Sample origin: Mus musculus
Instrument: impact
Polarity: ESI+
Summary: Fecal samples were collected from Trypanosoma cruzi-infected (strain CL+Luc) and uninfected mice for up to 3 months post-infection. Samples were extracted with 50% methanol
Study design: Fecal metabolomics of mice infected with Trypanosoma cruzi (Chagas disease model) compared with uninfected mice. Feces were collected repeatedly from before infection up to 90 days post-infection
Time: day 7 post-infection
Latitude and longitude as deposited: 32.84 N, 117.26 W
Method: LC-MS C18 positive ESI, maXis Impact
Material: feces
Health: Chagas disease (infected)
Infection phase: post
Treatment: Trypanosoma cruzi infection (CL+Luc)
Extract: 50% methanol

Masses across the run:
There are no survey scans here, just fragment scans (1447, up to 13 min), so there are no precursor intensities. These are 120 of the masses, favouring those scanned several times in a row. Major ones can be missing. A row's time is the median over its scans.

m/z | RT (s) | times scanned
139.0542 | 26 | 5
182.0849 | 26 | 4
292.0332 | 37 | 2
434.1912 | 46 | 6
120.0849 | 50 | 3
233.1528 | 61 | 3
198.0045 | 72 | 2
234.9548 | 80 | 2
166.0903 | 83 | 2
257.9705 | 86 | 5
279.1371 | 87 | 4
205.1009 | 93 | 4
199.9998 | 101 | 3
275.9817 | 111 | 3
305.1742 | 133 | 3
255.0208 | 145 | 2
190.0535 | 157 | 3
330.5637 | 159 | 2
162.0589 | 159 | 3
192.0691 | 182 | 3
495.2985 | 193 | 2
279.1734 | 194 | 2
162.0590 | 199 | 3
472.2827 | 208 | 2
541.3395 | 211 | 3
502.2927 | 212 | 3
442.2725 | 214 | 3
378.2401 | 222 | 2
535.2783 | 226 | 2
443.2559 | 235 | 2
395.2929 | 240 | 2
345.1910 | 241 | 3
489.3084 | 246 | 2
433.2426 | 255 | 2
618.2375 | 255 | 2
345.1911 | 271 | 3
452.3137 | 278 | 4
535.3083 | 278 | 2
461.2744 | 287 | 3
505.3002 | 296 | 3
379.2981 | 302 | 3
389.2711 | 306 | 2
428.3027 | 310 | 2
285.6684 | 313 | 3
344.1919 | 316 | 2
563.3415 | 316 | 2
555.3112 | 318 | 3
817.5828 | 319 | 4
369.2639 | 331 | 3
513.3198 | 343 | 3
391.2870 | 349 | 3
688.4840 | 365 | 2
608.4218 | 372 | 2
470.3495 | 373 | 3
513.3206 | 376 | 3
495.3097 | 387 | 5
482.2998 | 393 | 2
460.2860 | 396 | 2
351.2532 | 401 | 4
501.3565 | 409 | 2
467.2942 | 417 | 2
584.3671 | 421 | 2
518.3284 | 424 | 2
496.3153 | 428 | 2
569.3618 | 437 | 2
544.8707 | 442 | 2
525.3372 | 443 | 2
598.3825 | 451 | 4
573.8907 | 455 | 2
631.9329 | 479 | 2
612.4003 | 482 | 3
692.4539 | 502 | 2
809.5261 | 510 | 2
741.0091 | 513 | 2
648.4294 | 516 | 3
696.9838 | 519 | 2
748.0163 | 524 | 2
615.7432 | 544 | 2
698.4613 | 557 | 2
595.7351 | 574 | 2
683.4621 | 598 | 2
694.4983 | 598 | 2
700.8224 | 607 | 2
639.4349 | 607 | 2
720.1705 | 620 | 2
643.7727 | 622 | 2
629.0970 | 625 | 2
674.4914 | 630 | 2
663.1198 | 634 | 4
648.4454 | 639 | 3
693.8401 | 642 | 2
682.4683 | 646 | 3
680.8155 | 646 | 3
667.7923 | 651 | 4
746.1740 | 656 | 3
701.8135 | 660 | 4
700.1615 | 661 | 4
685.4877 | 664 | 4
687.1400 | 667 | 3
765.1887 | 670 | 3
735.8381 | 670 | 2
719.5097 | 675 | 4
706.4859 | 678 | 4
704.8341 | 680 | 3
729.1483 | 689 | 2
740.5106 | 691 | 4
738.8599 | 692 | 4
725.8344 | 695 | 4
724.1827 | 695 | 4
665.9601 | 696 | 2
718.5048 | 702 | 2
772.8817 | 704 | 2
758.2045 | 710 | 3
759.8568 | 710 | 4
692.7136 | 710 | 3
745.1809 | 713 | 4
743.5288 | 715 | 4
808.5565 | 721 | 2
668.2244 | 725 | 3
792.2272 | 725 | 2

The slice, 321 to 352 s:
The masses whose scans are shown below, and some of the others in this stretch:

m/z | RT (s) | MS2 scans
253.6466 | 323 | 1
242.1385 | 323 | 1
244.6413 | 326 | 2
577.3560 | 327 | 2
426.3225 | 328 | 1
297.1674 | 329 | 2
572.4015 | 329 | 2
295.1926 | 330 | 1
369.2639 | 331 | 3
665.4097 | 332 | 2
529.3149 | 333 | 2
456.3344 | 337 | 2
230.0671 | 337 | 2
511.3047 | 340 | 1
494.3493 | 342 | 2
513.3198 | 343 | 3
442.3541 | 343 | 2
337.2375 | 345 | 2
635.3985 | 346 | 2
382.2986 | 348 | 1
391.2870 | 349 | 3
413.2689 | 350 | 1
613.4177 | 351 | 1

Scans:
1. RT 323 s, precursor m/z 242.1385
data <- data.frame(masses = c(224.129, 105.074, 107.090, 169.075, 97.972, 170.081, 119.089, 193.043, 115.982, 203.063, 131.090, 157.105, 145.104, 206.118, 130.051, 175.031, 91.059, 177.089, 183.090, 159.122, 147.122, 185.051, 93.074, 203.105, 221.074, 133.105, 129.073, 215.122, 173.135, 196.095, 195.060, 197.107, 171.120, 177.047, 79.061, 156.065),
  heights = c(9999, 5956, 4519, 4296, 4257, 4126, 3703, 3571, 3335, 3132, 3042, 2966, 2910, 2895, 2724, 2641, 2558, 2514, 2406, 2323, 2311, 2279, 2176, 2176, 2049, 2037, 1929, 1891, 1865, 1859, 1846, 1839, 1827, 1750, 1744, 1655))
Ion formula probably C12H20NO4+. This scan alone may not settle the call. Much of the strong signal is not assigned to this ion.

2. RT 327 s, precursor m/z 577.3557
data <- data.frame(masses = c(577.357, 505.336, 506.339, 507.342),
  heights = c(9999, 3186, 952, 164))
C27H54NaO11+; most likely C27H54O11 as [M+Na]+. No structure assigned. Another ion of the same compound would help confirm this.

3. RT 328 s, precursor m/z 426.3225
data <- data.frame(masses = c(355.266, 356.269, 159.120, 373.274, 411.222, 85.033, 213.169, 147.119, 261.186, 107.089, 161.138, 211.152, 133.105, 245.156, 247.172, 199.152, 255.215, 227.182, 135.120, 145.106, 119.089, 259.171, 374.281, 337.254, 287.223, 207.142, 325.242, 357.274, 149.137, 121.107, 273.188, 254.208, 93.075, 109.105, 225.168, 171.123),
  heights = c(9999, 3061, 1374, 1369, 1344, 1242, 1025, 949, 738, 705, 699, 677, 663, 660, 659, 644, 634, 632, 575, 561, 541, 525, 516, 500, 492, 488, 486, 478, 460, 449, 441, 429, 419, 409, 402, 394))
C24H44NO5+; most likely C24H40O5 as [M+NH4]+. No structure assigned. Class: Steroids and steroid derivatives.
Chance of each structure for C24H40O5 [M+NH4]+:
- Muricholic acid, CC(CCC(=O)O)C1CCC2C3C(O)C(O)C4CC(O)CCC4(C)C3CCC12C 0.28
- cholic acid, CC(CCC(=O)O)C1CCC2C3C(O)CC4CC(O)CCC4(C)C3CC(O)C12C 0.12
- CC(CCC(=O)O)C1CC(O)C2C3CCC4CC(O)CCC4(C)C3C(O)CC12C 0.05
- CC(CCC(=O)O)C1C(O)CC2C3C(O)CC4CCCCC4(C)C3CC(O)C21C 0.04
- avicholic acid, CC(CCC(=O)O)C1C(O)CC2C3C(O)CC4CC(O)CCC4(C)C3CCC21C 0.04
- not listed 0.47
Annotated peaks:
- 373.274 C24H37O3+ loss of 2 H2O + NH3
- 355.266 C24H35O2+
- 337.254 C24H33O+
- 287.223 C16H31O4+
- 227.182 C17H23+

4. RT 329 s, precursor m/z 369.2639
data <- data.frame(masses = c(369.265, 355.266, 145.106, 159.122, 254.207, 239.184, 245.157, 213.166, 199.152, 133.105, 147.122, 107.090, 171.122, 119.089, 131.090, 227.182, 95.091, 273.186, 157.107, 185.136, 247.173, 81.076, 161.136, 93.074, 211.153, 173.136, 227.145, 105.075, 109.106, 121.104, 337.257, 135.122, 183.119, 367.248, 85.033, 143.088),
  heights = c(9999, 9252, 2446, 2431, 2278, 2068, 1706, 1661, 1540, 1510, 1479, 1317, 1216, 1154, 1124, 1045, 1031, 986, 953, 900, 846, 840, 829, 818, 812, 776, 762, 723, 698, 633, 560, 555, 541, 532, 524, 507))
Ion formula probably C21H37O5+. Another ion of the same compound would help confirm this. Much of the strong signal is not assigned to this ion.

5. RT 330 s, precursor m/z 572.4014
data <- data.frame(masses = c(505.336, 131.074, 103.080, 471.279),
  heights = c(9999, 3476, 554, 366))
Comes out with scan 2, and together they fit one molecule, C27H54O11, as [M+Na]+ there and [M+NH4]+ here. The ion is then C27H58NO11+.
Annotated peaks:
- 505.336 C26H49O9+

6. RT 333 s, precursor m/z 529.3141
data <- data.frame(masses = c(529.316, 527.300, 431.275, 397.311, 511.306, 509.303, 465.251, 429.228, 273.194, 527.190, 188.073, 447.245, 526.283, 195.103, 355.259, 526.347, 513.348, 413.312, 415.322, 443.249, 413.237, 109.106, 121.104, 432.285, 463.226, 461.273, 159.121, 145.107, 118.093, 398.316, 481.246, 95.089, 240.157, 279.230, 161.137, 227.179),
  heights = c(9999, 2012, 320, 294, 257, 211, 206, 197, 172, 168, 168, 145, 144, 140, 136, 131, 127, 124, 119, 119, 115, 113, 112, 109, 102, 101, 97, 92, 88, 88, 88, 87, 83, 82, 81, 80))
Ion formula probably C29H46NaO7+. This scan alone may not settle the call.

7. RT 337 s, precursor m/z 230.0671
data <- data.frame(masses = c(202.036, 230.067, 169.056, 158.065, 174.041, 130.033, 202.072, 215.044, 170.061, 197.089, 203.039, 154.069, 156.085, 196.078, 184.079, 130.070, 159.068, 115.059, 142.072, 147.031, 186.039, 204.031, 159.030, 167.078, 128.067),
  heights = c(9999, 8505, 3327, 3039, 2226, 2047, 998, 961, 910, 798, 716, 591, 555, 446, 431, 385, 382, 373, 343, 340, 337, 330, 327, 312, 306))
Precursor loses C2H4 to 202.036. Formula candidates: C10H16NOS2+ 0.44.

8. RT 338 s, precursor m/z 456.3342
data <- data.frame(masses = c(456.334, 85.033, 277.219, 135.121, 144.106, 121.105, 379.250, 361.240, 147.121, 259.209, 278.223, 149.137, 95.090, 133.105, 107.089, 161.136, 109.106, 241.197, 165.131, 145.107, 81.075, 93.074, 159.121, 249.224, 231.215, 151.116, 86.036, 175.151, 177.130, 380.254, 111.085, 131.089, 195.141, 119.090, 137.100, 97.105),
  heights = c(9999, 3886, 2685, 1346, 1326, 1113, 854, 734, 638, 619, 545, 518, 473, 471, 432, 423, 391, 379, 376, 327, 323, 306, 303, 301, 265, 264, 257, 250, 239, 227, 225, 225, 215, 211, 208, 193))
Ion formula probably C25H46NO6+.

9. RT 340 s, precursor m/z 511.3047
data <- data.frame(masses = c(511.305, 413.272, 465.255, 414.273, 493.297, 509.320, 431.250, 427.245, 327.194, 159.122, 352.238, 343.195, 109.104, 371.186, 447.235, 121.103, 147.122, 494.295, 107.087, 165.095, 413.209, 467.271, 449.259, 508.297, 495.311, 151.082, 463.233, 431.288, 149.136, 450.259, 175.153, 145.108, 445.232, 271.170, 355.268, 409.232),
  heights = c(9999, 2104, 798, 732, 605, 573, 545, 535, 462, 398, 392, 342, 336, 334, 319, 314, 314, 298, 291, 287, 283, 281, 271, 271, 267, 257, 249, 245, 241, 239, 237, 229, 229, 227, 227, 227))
Ion formula probably C29H44NaO6+.

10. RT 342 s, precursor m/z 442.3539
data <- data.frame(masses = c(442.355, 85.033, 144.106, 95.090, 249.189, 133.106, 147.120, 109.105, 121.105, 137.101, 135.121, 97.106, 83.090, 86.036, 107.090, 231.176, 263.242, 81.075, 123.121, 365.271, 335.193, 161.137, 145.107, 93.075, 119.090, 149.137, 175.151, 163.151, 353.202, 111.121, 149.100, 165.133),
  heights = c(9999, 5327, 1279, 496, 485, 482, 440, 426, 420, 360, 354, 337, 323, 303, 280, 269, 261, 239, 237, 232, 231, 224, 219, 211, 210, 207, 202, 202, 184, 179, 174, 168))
Ion formula probably C25H48NO5+.

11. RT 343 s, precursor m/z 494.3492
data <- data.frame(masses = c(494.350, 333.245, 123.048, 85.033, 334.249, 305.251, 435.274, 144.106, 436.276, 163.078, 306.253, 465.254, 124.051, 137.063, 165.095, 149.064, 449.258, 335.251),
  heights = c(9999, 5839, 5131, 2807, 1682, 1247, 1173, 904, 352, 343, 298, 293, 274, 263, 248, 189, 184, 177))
Ion formula probably C28H48NO6+. This scan alone may not settle the call.

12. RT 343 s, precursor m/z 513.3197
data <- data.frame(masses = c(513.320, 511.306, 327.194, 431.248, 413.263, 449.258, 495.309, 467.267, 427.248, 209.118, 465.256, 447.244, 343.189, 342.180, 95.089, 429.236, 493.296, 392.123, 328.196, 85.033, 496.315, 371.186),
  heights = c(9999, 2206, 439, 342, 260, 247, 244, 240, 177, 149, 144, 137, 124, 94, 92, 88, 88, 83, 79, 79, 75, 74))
Ion formula probably C29H46NaO6+. This scan alone may not settle the call.

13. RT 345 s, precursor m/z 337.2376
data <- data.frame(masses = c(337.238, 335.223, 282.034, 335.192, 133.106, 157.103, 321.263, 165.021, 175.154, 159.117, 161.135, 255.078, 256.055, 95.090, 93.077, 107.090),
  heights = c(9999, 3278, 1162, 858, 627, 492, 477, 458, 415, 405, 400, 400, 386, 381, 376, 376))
Ion formula probably C20H33O4+. This scan alone may not settle the call.

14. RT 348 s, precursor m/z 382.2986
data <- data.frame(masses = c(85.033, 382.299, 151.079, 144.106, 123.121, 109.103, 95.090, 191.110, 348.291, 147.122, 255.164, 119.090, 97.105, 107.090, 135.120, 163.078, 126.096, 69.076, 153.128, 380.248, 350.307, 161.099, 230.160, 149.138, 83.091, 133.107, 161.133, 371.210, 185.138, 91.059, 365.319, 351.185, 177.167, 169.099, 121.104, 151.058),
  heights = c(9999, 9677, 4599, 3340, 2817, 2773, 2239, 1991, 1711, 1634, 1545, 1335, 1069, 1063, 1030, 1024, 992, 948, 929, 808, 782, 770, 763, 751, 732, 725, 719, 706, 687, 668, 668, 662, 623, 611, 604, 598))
Ion formula probably C22H40NO4+. This scan alone may not settle the call. Much of the strong signal is not assigned to this ion.

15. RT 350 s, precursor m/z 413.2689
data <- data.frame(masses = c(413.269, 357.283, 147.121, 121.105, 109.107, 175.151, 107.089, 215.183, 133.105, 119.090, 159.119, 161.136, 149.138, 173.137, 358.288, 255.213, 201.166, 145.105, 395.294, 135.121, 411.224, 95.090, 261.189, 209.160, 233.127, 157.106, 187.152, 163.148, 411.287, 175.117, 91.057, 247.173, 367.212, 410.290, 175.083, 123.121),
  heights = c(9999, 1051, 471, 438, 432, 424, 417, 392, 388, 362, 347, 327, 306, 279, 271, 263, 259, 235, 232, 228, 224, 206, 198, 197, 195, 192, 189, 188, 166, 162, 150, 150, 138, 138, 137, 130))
The ion is C24H38NaO4+. This scan alone may not settle the call.

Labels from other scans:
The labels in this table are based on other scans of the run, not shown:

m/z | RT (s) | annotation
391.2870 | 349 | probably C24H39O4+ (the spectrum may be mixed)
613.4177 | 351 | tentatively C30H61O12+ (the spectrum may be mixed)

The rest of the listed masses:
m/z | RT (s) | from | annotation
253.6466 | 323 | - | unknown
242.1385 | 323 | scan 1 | tentatively C12H20NO4+ (the spectrum may be mixed)
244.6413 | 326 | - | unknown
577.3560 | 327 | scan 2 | probably C27H54O11 [M+Na]+
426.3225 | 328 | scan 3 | probably C24H40O5 [M+NH4]+
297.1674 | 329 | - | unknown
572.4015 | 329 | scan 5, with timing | probably [M+NH4]+ of the molecule that gives 577.3560 (C27H54O11)
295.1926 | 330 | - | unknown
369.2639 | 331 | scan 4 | tentatively C21H37O5+ (the spectrum may be mixed)
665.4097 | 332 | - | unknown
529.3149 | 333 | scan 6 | tentatively C29H46NaO7+
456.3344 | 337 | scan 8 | tentatively C25H46NO6+
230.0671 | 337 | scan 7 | unknown
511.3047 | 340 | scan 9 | tentatively C29H44NaO6+
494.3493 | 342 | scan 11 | tentatively C28H48NO6+
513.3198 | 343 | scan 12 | tentatively C29H46NaO6+
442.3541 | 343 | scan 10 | tentatively C25H48NO5+
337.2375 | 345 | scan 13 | tentatively C20H33O4+
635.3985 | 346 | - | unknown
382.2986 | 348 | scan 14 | tentatively C22H40NO4+ (the spectrum may be mixed)
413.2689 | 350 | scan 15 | probably C24H38NaO4+

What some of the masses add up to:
- At 327 s, 2 masses probably come from one molecule, C27H54O11: 577.3560 [M+Na]+ and 572.4015 [M+NH4]+.